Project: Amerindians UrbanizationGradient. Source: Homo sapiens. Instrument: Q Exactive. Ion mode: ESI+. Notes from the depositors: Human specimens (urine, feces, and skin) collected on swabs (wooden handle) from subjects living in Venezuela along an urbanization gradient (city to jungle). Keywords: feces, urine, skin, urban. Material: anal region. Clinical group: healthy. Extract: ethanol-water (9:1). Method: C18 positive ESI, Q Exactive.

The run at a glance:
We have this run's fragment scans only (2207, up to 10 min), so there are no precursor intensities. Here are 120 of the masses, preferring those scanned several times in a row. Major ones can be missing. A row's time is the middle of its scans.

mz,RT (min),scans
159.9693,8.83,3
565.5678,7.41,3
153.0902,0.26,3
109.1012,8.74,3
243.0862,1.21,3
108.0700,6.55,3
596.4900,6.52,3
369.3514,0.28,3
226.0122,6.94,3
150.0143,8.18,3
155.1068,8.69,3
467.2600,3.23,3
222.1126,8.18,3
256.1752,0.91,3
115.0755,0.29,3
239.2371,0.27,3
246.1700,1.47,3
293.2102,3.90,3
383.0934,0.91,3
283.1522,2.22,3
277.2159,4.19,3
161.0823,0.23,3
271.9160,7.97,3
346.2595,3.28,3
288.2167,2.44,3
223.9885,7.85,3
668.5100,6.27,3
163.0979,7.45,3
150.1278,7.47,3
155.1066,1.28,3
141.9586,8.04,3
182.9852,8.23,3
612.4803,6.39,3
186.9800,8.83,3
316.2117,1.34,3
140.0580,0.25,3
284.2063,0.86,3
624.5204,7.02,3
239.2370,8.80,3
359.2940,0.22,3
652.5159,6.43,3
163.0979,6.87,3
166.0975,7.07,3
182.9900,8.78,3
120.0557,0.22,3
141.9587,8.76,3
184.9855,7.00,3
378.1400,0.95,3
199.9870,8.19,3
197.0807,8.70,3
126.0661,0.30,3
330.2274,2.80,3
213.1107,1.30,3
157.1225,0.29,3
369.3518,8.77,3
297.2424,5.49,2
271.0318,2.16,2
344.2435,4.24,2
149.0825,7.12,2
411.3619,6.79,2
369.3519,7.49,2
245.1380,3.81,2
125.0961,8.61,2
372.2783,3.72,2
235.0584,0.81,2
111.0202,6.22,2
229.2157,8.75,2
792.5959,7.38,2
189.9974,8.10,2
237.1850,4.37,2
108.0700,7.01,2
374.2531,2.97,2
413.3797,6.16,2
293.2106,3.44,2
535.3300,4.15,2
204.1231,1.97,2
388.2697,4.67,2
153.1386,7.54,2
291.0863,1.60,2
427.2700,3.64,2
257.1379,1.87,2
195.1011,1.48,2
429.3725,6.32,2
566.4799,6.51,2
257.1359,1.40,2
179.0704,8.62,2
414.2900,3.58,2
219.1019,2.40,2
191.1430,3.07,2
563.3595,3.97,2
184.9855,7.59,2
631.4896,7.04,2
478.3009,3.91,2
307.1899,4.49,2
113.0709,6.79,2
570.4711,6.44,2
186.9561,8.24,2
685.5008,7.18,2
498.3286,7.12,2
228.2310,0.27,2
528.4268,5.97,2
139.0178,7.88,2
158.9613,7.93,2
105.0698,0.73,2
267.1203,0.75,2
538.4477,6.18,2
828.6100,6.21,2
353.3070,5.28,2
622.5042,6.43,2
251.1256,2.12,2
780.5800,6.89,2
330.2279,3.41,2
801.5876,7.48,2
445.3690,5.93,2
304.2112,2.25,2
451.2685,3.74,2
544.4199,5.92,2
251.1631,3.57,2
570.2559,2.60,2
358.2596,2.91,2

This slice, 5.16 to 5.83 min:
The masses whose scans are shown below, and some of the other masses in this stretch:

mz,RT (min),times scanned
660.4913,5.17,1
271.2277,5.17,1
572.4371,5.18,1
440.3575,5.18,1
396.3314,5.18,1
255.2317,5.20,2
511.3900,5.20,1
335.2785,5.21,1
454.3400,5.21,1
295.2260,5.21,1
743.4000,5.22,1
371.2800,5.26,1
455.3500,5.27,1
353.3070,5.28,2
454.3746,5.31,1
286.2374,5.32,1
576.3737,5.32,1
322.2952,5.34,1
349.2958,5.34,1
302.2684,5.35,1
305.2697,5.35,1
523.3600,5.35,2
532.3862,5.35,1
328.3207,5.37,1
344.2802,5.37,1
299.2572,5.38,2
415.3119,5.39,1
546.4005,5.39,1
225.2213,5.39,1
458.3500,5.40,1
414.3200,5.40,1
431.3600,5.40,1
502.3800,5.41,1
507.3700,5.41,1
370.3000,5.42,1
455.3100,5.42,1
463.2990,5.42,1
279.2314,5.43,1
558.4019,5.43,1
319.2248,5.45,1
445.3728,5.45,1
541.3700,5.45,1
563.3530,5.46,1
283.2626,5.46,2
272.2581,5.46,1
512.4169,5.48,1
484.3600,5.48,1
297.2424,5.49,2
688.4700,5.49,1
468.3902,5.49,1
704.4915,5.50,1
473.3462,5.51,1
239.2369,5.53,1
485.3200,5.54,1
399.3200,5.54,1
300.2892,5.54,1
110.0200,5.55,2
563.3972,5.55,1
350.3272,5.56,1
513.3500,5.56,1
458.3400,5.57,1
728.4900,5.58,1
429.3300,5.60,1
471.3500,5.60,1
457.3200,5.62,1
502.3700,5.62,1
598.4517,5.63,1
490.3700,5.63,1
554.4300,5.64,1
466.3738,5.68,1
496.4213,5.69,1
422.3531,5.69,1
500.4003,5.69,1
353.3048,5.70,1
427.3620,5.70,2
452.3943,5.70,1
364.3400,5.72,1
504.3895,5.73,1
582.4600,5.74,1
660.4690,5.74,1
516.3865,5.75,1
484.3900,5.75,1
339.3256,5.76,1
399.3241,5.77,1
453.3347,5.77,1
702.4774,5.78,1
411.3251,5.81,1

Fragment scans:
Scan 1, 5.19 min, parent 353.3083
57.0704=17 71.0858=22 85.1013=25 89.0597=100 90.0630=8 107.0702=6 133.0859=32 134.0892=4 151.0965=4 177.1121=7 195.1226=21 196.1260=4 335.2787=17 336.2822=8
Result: Tentative composition C18H42NO5+. What was isolated is the M+1 isotope of that ion.

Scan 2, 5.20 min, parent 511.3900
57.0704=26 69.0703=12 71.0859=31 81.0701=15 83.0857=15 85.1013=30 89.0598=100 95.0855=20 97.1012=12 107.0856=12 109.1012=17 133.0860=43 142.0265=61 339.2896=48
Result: Fragments with one fitting formula: 109.1012 C8H13+, 107.0856 C8H11+, 97.1012 C7H13+, 95.0855 C7H11+, 89.0598 C4H9O2+, 85.1013 C6H13+, 83.0857 C6H11+, 81.0701 C6H9+, 71.0859 C5H11+, 69.0703 C5H9+, 57.0704 C4H9+. Possible markers: 89.0598 (polyethylene glycol unit). No confident formula. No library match.

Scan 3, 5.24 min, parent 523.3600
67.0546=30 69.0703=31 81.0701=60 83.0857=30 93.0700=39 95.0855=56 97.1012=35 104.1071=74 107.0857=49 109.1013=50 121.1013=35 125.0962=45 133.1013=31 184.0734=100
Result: Tentative composition C26H53NO7P+. What was isolated is the M+1 isotope of that ion.

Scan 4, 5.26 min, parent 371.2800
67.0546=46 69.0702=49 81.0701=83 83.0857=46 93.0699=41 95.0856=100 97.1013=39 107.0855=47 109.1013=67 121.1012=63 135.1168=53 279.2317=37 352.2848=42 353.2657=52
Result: C21H39O5+; most likely C21H38O5 as [M+H]+. No structure assigned. Class: Fatty Acyls.
Fragment ions:
  279.2317 = C18H31O2+ (loss of C3H8O3)
  135.1168 = C10H15+
  109.1013 = C8H13+
  107.0855 = C8H11+
  97.1013 = C7H13+
  95.0856 = C7H11+
  93.0699 = C7H9+
  83.0857 = C6H11+
  81.0701 = C6H9+
  69.0702 = C5H9+
  67.0546 = C5H7+

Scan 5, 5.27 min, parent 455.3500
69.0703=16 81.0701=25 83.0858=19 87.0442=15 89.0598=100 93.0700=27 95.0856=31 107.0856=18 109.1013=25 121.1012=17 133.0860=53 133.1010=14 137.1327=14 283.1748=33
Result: Tentative composition C30H47O3+. A better scan would help confirm this.
Fragment ions:
  137.1327 = C10H17+
  109.1013 = C8H13+
  107.0856 = C8H11+
  95.0856 = C7H11+
  93.0700 = C7H9+
  87.0442 = C4H7O2+
  83.0858 = C6H11+
  81.0701 = C6H9+
  69.0703 = C5H9+

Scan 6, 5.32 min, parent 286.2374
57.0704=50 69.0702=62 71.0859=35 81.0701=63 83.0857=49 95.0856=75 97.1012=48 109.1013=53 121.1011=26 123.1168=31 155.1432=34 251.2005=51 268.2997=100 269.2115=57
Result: C16H32NO3+; most likely C16H28O3 as [M+NH4]+. No structure assigned.
Fragment ions:
  269.2115 = C16H29O3+ (loss of NH3)
  251.2005 = C16H27O2+ (loss of H2O + NH3)
  155.1432 = C10H19O+ (loss of C6H13NO2)
  123.1168 = C9H15+ (loss of C7H17NO3)
  109.1013 = C8H13+ (loss of C8H19NO3)
  97.1012 = C7H13+ (loss of C9H19NO3)
  95.0856 = C7H11+ (loss of C9H21NO3)
  83.0857 = C6H11+
  81.0701 = C6H9+
  71.0859 = C5H11+
  69.0702 = C5H9+
  57.0704 = C4H9+

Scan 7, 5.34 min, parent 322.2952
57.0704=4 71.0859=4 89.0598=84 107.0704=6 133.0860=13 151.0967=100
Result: Likely 2-[2-(2-undecoxyethoxy)ethoxy]ethanol, CCCCCCCCCCCOCCOCCOCCO or a close isomer (C17H36O4, [M+NH4]+). Class: Organooxygen compounds.
Fragment ions:
  151.0967 = C6H15O4+ (loss of C11H25N)
  107.0704 = C4H11O3+

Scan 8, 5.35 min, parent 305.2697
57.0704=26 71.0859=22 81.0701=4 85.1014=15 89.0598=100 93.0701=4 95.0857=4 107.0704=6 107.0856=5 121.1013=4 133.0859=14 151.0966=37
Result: Elutes with scan 7, and together they fit one molecule, C17H36O4, as [M+NH4]+ there and [M+H]+ here. Tentatively 2-[2-(2-undecoxyethoxy)ethoxy]ethanol, CCCCCCCCCCCOCCOCCOCCO or a related isomer (C17H36O4, [M+H]+). Class: Organooxygen compounds.
Fragment ions:
  151.0966 = C6H15O4+ (loss of C11H22)
  107.0856 = C8H11+
  107.0704 = C4H11O3+ (loss of C13H26O)
  95.0857 = C7H11+
  93.0701 = C7H9+
  85.1014 = C6H13+
  71.0859 = C5H11+
  57.0704 = C4H9+

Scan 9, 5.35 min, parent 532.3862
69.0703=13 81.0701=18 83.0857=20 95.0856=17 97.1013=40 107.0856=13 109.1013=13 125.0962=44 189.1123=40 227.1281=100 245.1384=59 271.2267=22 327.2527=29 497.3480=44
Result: Tentative composition C28H54NO8+.
Fragment ions:
  497.3480 = C28H49O7+ (loss of H2O + NH3)
  327.2527 = C19H35O4+
  271.2267 = C16H31O3+
  245.1384 = C12H21O5+
  227.1281 = C12H19O4+
  189.1123 = C9H17O4+
  109.1013 = C8H13+
  107.0856 = C8H11+
  97.1013 = C7H13+
  95.0856 = C7H11+
  83.0857 = C6H11+
  81.0701 = C6H9+
  69.0703 = C5H9+

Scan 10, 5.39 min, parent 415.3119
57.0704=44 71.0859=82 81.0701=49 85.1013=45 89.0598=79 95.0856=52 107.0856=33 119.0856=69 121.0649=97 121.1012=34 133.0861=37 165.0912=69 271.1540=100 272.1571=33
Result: Fragments with one fitting formula: 119.0856 C9H11+, 107.0856 C8H11+, 95.0856 C7H11+, 89.0598 C4H9O2+, 85.1013 C6H13+, 81.0701 C6H9+, 71.0859 C5H11+, 57.0704 C4H9+. Possible markers: 89.0598 (polyethylene glycol unit). No confident formula. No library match.

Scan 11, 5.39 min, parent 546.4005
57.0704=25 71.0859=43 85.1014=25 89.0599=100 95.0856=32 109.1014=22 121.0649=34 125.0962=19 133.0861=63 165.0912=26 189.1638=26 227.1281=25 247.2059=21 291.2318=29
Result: Tentative composition C29H56NO8+. A better scan would help confirm this.
Ranked candidates for C29H52O8 [M+NH4]+:
  CCCCCCCCCc1ccc(OCCOCCOCCOCCOCCOCCOCCO)cc1 (25%)
  other (75%)
Fragment ions:
  291.2318 = C19H31O2+
  247.2059 = C17H27O+
  227.1281 = C12H19O4+
  189.1638 = C14H21+
  165.0912 = C10H13O2+
  121.0649 = C8H9O+
  109.1014 = C8H13+
  95.0856 = C7H11+
  85.1014 = C6H13+
  71.0859 = C5H11+
  57.0704 = C4H9+

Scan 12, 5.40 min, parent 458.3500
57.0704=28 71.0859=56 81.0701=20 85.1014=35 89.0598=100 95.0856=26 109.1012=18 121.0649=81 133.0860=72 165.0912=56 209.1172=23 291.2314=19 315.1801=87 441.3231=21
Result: C25H48NO6+; most likely C25H44O6 as [M+NH4]+. No structure assigned.
Ranked candidates for C25H44O6 [M+NH4]+:
  CCCCCCC(C)(C)c1ccc(OCCOCCOCCOCCOCCO)cc1 (15%)
  CCCCCCCCCc1ccc(OCCOCCOCCOCCOCCO)cc1 (12%)
  other (73%)
Fragment ions:
  441.3231 = C25H45O6+ (loss of NH3)
  315.1801 = C16H27O6+ (loss of C9H21N)
  209.1172 = C12H17O3+
  165.0912 = C10H13O2+
  121.0649 = C8H9O+
  109.1012 = C8H13+
  95.0856 = C7H11+
  85.1014 = C6H13+
  81.0701 = C6H9+
  71.0859 = C5H11+
  57.0704 = C4H9+

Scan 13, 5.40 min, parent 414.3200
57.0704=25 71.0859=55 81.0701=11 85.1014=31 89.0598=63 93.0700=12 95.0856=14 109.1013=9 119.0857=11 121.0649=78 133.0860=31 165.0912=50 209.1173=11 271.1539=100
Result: Tentatively nonoxynol 4, CCCCCCCCCc1ccc(OCCOCCOCCOCCO)cc1 or a related isomer (C23H40O5, [M+NH4]+).
Fragment ions:
  271.1539 = C14H23O5+ (loss of C9H21N)
  209.1173 = C12H17O3+
  165.0912 = C10H13O2+
  121.0649 = C8H9O+
  119.0857 = C9H11+
  109.1013 = C8H13+
  95.0856 = C7H11+
  93.0700 = C7H9+
  85.1014 = C6H13+
  81.0701 = C6H9+
  71.0859 = C5H11+
  57.0704 = C4H9+

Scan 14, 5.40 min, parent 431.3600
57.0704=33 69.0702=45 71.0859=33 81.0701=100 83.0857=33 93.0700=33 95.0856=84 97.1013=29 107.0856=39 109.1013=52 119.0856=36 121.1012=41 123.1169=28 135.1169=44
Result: Tentative composition C27H47N2O2+. A better scan would help confirm this.
Fragment ions:
  135.1169 = C10H15+
  123.1169 = C9H15+
  119.0856 = C9H11+
  109.1013 = C8H13+
  107.0856 = C8H11+
  97.1013 = C7H13+
  95.0856 = C7H11+
  93.0700 = C7H9+
  83.0857 = C6H11+
  81.0701 = C6H9+
  71.0859 = C5H11+
  69.0702 = C5H9+
  57.0704 = C4H9+

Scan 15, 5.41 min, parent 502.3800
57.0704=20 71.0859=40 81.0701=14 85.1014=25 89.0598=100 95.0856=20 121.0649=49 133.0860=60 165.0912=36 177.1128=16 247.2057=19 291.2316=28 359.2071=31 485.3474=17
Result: Fragments with one fitting formula: 95.0856 C7H11+, 89.0598 C4H9O2+, 85.1014 C6H13+, 81.0701 C6H9+, 71.0859 C5H11+, 57.0704 C4H9+. Possible markers: 89.0598 (polyethylene glycol unit). No confident formula. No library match.

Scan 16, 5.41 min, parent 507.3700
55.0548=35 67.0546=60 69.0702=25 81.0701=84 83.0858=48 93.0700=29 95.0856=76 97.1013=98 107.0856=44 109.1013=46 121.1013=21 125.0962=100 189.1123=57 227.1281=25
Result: Tentative composition C30H51O6+.
Fragment ions:
  227.1281 = C12H19O4+
  189.1123 = C9H17O4+
  109.1013 = C8H13+
  107.0856 = C8H11+
  97.1013 = C7H13+
  95.0856 = C7H11+
  93.0700 = C7H9+
  83.0858 = C6H11+
  81.0701 = C6H9+
  69.0702 = C5H9+
  67.0546 = C5H7+
  55.0548 = C4H7+

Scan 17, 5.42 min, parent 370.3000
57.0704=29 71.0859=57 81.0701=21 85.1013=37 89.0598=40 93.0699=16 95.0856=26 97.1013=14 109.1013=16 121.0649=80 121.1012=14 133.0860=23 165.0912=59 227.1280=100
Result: Fragments with one fitting formula: 109.1013 C8H13+, 97.1013 C7H13+, 95.0856 C7H11+, 93.0699 C7H9+, 89.0598 C4H9O2+, 85.1013 C6H13+, 81.0701 C6H9+, 71.0859 C5H11+, 57.0704 C4H9+. Possible markers: 89.0598 (polyethylene glycol unit). No confident formula. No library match.

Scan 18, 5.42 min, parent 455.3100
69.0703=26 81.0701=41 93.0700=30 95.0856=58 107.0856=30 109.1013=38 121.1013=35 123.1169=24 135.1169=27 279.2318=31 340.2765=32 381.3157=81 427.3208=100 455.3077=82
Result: Fragments with one fitting formula: 135.1169 C10H15+, 123.1169 C9H15+, 109.1013 C8H13+, 107.0856 C8H11+, 95.0856 C7H11+, 93.0700 C7H9+, 81.0701 C6H9+, 69.0703 C5H9+. No confident formula. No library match.

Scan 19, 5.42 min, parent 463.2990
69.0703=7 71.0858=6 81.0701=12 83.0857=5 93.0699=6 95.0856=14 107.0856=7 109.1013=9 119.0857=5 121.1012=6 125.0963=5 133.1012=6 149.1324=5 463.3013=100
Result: Fragments with one fitting formula: 149.1324 C11H17+, 119.0857 C9H11+, 109.1013 C8H13+, 107.0856 C8H11+, 95.0856 C7H11+, 93.0699 C7H9+, 83.0857 C6H11+, 81.0701 C6H9+, 71.0858 C5H11+, 69.0703 C5H9+. Ranked ion formulas (unconfirmed): C26H43N2O3S+, score 0.34; C34H39O+, score 0.22. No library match.

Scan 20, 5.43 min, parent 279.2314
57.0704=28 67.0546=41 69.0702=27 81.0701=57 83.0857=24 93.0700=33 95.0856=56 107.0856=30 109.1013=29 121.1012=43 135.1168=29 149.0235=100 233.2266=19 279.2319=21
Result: Ion formula C18H31O2+; adduct and structure open. Class: Fatty Acyls. May be an in-source fragment.
Fragment ions:
  279.2319 = C18H31O2+ precursor
  233.2266 = C17H29+ (loss of CH2O2)
  135.1168 = C10H15+ (loss of C8H16O2)
  109.1013 = C8H13+ (loss of C10H18O2)
  107.0856 = C8H11+ (loss of C10H20O2)
  95.0856 = C7H11+ (loss of C11H20O2)
  93.0700 = C7H9+ (loss of C11H22O2)
  83.0857 = C6H11+ (loss of C12H20O2)
  81.0701 = C6H9+ (loss of C12H22O2)
  69.0702 = C5H9+
  67.0546 = C5H7+
  57.0704 = C4H9+

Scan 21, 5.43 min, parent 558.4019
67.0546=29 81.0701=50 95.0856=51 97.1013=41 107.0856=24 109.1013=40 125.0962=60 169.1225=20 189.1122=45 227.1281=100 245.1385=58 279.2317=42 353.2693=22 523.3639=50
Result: Tentative composition C30H56NO8+.
Fragment ions:
  523.3639 = C30H51O7+ (loss of H2O + NH3)
  353.2693 = C21H37O4+
  279.2317 = C18H31O2+
  245.1385 = C12H21O5+
  227.1281 = C12H19O4+
  189.1122 = C9H17O4+
  169.1225 = C10H17O2+
  109.1013 = C8H13+
  107.0856 = C8H11+
  97.1013 = C7H13+
  95.0856 = C7H11+
  81.0701 = C6H9+
  67.0546 = C5H7+

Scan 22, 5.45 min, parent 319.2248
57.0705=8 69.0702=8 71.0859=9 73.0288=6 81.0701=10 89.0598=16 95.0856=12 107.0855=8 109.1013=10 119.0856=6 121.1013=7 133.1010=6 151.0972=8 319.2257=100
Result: Tentative composition C18H32NaO3+.
Fragment ions:
  319.2257 = C18H32NaO3+ precursor
  119.0856 = C9H11+
  109.1013 = C8H13+
  107.0855 = C8H11+
  95.0856 = C7H11+
  81.0701 = C6H9+
  73.0288 = C3H5O2+
  71.0859 = C5H11+
  69.0702 = C5H9+
  57.0705 = C4H9+

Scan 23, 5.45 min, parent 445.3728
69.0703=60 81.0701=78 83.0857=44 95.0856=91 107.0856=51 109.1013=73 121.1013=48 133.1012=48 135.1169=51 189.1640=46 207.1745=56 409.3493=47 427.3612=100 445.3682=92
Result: Precursor loses H2O to 427.3612. Fragments with one fitting formula: 135.1169 C10H15+, 109.1013 C8H13+, 107.0856 C8H11+, 95.0856 C7H11+, 83.0857 C6H11+, 81.0701 C6H9+, 69.0703 C5H9+. Ranked ion formulas (unconfirmed): C26H53O3S+, score 0.22. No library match.

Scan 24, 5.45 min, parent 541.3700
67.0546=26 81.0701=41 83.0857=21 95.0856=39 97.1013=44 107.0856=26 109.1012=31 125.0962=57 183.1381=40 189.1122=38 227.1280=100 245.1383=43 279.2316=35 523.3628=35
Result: Tentative composition C30H53O8+.
Fragment ions:
  523.3628 = C30H51O7+ (loss of H2O)
  279.2316 = C18H31O2+
  245.1383 = C12H21O5+
  227.1280 = C12H19O4+
  189.1122 = C9H17O4+
  183.1381 = C11H19O2+
  109.1012 = C8H13+
  107.0856 = C8H11+
  97.1013 = C7H13+
  95.0856 = C7H11+
  83.0857 = C6H11+
  81.0701 = C6H9+
  67.0546 = C5H7+

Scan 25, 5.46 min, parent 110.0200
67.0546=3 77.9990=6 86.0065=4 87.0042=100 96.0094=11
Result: Likely inorganic or metal-containing ion. A better scan would help confirm this.

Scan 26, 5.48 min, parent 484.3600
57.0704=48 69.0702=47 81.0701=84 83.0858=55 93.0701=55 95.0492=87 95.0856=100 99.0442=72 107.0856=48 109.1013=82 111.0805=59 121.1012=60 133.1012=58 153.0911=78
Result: Fragments with one fitting formula: 109.1013 C8H13+, 107.0856 C8H11+, 95.0856 C7H11+, 93.0701 C7H9+, 83.0858 C6H11+, 81.0701 C6H9+, 69.0702 C5H9+, 57.0704 C4H9+. No confident formula. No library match.

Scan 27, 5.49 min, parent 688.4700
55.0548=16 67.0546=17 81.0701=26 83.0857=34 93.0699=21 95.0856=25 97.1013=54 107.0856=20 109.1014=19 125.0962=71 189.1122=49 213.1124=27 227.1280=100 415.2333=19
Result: Tentative composition C37H67O11+. What was isolated is the M+1 isotope of that ion.

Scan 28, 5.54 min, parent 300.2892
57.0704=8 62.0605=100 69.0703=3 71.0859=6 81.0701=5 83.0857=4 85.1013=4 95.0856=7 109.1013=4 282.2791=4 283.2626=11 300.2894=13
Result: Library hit: Palmitoylethanolamide; C18H37NO2; [M+H]+; C(CCCCCCCCCCCC)CCC(=O)NCCO. Chain, branch and double-bond positions are not determined. (Carboximidic acids and derivatives).
Fragment ions:
  300.2894 = C18H38NO2+ precursor
  283.2626 = C18H35O2+ (loss of NH3)
  282.2791 = C18H36NO+ (loss of H2O)
  109.1013 = C8H13+
  95.0856 = C7H11+
  85.1013 = C6H13+
  83.0857 = C6H11+
  81.0701 = C6H9+
  71.0859 = C5H11+
  69.0703 = C5H9+
  62.0605 = C2H8NO+
  57.0704 = C4H9+

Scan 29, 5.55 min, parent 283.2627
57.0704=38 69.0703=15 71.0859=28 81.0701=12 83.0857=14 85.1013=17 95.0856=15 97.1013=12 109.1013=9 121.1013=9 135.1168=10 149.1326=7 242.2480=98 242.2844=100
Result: Elutes with scan 28, and together they fit one molecule, C18H37NO2, as [M+H]+ there and [M+H-NH3]+ here. So this ion is probably C18H35O2+.

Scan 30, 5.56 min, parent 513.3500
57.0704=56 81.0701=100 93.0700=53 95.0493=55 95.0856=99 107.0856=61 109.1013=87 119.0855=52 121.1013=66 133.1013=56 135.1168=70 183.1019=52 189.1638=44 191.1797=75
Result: Fragments with one fitting formula: 135.1168 C10H15+, 119.0855 C9H11+, 109.1013 C8H13+, 107.0856 C8H11+, 95.0856 C7H11+, 93.0700 C7H9+, 81.0701 C6H9+, 57.0704 C4H9+. No confident formula. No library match.

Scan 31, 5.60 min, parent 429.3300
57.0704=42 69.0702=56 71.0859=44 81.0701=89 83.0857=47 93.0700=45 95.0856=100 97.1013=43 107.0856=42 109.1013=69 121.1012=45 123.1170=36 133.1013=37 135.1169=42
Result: Fragments with one fitting formula: 135.1169 C10H15+, 123.1170 C9H15+, 109.1013 C8H13+, 107.0856 C8H11+, 97.1013 C7H13+, 95.0856 C7H11+, 93.0700 C7H9+, 83.0857 C6H11+, 81.0701 C6H9+, 71.0859 C5H11+, 69.0702 C5H9+, 57.0704 C4H9+. Ranked ion formulas (unconfirmed): C23H45N2O5+, score 0.16. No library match.

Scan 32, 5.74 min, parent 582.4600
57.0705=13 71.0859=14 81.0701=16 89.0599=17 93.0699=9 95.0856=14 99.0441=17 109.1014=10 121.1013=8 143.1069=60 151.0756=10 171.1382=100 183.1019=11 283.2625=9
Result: Tentatively CCCCCCCCCCCCCCCC(=O)OCCOCCOCCOCCOCCOCCOCCO or a related isomer (C30H60O9, [M+NH4]+). A better scan would help confirm this.
Fragment ions:
  283.2625 = C18H35O2+
  183.1019 = C10H15O3+
  171.1382 = C10H19O2+
  151.0756 = C9H11O2+
  143.1069 = C8H15O2+
  109.1014 = C8H13+
  99.0441 = C5H7O2+
  95.0856 = C7H11+
  93.0699 = C7H9+
  89.0599 = C4H9O2+
  81.0701 = C6H9+
  71.0859 = C5H11+
  57.0705 = C4H9+

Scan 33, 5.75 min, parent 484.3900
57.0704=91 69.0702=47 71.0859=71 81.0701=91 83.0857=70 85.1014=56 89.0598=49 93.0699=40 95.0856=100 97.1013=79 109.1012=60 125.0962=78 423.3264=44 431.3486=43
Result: Fragments with one fitting formula: 109.1012 C8H13+, 97.1013 C7H13+, 95.0856 C7H11+, 93.0699 C7H9+, 89.0598 C4H9O2+, 85.1014 C6H13+, 83.0857 C6H11+, 81.0701 C6H9+, 71.0859 C5H11+, 69.0702 C5H9+, 57.0704 C4H9+. Possible markers: 89.0598 (polyethylene glycol unit). No confident formula. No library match.

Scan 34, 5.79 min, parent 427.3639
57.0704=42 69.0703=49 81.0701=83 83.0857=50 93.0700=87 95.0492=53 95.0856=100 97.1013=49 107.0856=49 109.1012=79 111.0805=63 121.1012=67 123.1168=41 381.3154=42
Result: Fragments with one fitting formula: 123.1168 C9H15+, 109.1012 C8H13+, 107.0856 C8H11+, 97.1013 C7H13+, 95.0856 C7H11+, 93.0700 C7H9+, 83.0857 C6H11+, 81.0701 C6H9+, 69.0703 C5H9+, 57.0704 C4H9+. Ranked ion formulas (unconfirmed): C23H47N4O3+, score 0.23. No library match.

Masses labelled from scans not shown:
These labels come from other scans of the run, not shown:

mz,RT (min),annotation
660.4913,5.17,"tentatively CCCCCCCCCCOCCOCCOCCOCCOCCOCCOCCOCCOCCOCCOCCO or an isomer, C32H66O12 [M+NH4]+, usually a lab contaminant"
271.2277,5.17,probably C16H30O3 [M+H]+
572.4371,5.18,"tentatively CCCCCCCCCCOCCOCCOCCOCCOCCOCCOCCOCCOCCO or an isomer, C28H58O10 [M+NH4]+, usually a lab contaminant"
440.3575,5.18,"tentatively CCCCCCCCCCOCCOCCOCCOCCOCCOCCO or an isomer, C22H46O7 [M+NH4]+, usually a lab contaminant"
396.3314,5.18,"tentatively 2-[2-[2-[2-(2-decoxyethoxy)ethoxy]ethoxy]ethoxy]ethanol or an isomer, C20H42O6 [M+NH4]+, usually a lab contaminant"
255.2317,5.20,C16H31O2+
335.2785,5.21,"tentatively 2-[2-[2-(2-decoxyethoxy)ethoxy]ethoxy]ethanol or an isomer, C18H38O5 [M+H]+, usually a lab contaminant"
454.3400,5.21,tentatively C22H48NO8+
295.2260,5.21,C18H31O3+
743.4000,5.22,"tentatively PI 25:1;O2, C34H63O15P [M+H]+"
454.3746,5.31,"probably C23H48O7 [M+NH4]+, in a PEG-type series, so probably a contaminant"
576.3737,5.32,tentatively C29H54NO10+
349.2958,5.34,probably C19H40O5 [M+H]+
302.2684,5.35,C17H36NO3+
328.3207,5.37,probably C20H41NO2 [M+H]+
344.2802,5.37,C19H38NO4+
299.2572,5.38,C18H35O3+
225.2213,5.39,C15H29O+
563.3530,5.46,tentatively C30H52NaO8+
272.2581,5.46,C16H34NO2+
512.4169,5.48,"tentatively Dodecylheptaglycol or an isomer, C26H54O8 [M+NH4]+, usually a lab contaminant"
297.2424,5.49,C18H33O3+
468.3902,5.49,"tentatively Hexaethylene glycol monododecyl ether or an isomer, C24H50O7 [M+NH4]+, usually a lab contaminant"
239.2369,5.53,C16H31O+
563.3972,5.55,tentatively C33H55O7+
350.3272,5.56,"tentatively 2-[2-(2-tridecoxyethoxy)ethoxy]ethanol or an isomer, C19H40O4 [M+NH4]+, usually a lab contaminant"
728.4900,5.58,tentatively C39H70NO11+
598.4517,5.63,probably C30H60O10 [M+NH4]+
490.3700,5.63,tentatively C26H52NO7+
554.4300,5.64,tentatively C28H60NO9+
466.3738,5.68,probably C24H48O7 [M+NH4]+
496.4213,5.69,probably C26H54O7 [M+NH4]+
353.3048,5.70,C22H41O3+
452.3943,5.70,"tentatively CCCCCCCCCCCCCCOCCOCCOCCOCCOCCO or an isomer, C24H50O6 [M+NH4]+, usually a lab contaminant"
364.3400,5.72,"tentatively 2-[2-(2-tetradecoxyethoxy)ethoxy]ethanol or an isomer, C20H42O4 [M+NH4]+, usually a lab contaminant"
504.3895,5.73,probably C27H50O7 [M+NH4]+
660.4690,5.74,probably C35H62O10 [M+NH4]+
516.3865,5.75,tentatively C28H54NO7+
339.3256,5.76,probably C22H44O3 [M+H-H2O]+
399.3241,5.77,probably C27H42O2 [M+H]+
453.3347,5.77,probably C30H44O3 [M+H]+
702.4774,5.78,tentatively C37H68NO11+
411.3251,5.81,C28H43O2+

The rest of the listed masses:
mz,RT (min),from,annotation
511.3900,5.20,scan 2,unlabelled
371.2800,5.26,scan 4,probably C21H38O5 [M+H]+
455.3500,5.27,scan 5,tentatively C30H47O3+
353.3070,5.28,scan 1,perhaps an isotope peak of C18H42NO5+
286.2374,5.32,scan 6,probably C16H28O3 [M+NH4]+
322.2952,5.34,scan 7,"likely 2-[2-(2-undecoxyethoxy)ethoxy]ethanol or an isomer, C17H36O4 [M+NH4]+, usually a lab contaminant"
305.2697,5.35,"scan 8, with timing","probably [M+H]+ of the molecule that gives 322.2952 (likely 2-[2-(2-undecoxyethoxy)ethoxy]ethanol or an isomer), usually a lab contaminant"
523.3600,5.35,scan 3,perhaps an isotope peak of C26H53NO7P+
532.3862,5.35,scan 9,tentatively C28H54NO8+
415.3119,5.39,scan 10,unlabelled
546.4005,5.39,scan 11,tentatively C29H56NO8+
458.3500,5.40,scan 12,probably C25H44O6 [M+NH4]+
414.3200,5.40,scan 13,"tentatively nonoxynol 4 or an isomer, C23H40O5 [M+NH4]+, usually a lab contaminant"
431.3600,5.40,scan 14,tentatively C27H47N2O2+
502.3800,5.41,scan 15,unlabelled
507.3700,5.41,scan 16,tentatively C30H51O6+
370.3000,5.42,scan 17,unlabelled
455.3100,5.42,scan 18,unlabelled
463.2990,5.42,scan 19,unlabelled
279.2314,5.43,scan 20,C18H31O2+
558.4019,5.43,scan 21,tentatively C30H56NO8+
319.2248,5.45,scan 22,tentatively C18H32NaO3+
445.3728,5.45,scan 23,unlabelled
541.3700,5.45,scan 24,tentatively C30H53O8+
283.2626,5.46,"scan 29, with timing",probably [M+H-NH3]+ of the molecule that gives 300.2892 (putatively Palmitoylethanolamide or an isomer)
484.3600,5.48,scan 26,unlabelled
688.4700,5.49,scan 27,perhaps an isotope peak of C37H67O11+
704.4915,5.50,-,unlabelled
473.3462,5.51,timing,"probably [M+Na]+ of the molecule that gives 468.3902 (tentatively Hexaethylene glycol monododecyl ether or an isomer), usually a lab contaminant"
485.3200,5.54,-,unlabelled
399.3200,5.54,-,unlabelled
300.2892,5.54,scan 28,"putatively Palmitoylethanolamide or an isomer, C18H37NO2 [M+H]+"
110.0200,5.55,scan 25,probably an inorganic or metal-containing ion
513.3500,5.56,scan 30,unlabelled
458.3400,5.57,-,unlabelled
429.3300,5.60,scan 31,unlabelled
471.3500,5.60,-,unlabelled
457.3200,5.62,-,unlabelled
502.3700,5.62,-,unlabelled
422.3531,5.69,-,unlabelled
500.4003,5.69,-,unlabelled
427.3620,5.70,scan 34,unlabelled
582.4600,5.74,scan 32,"tentatively CCCCCCCCCCCCCCCC(=O)OCCOCCOCCOCCOCCOCCOCCO or an isomer, C30H60O9 [M+NH4]+, usually a lab contaminant"
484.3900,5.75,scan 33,unlabelled

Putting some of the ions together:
- At 5.34 min, 2 masses probably come from one molecule, likely 2-[2-(2-undecoxyethoxy)ethoxy]ethanol or an isomer (C17H36O4), usually a lab contaminant: 322.2952 [M+NH4]+ and 305.2697 [M+H]+.
- At 5.49 min, 2 masses probably come from one molecule, tentatively Hexaethylene glycol monododecyl ether or an isomer (C24H50O7), usually a lab contaminant: 468.3902 [M+NH4]+ and 473.3462 [M+Na]+.
- At 5.54 min, 2 masses probably come from one molecule, putatively Palmitoylethanolamide or an isomer (C18H37NO2): 300.2892 [M+H]+ and 283.2626 [M+H-NH3]+.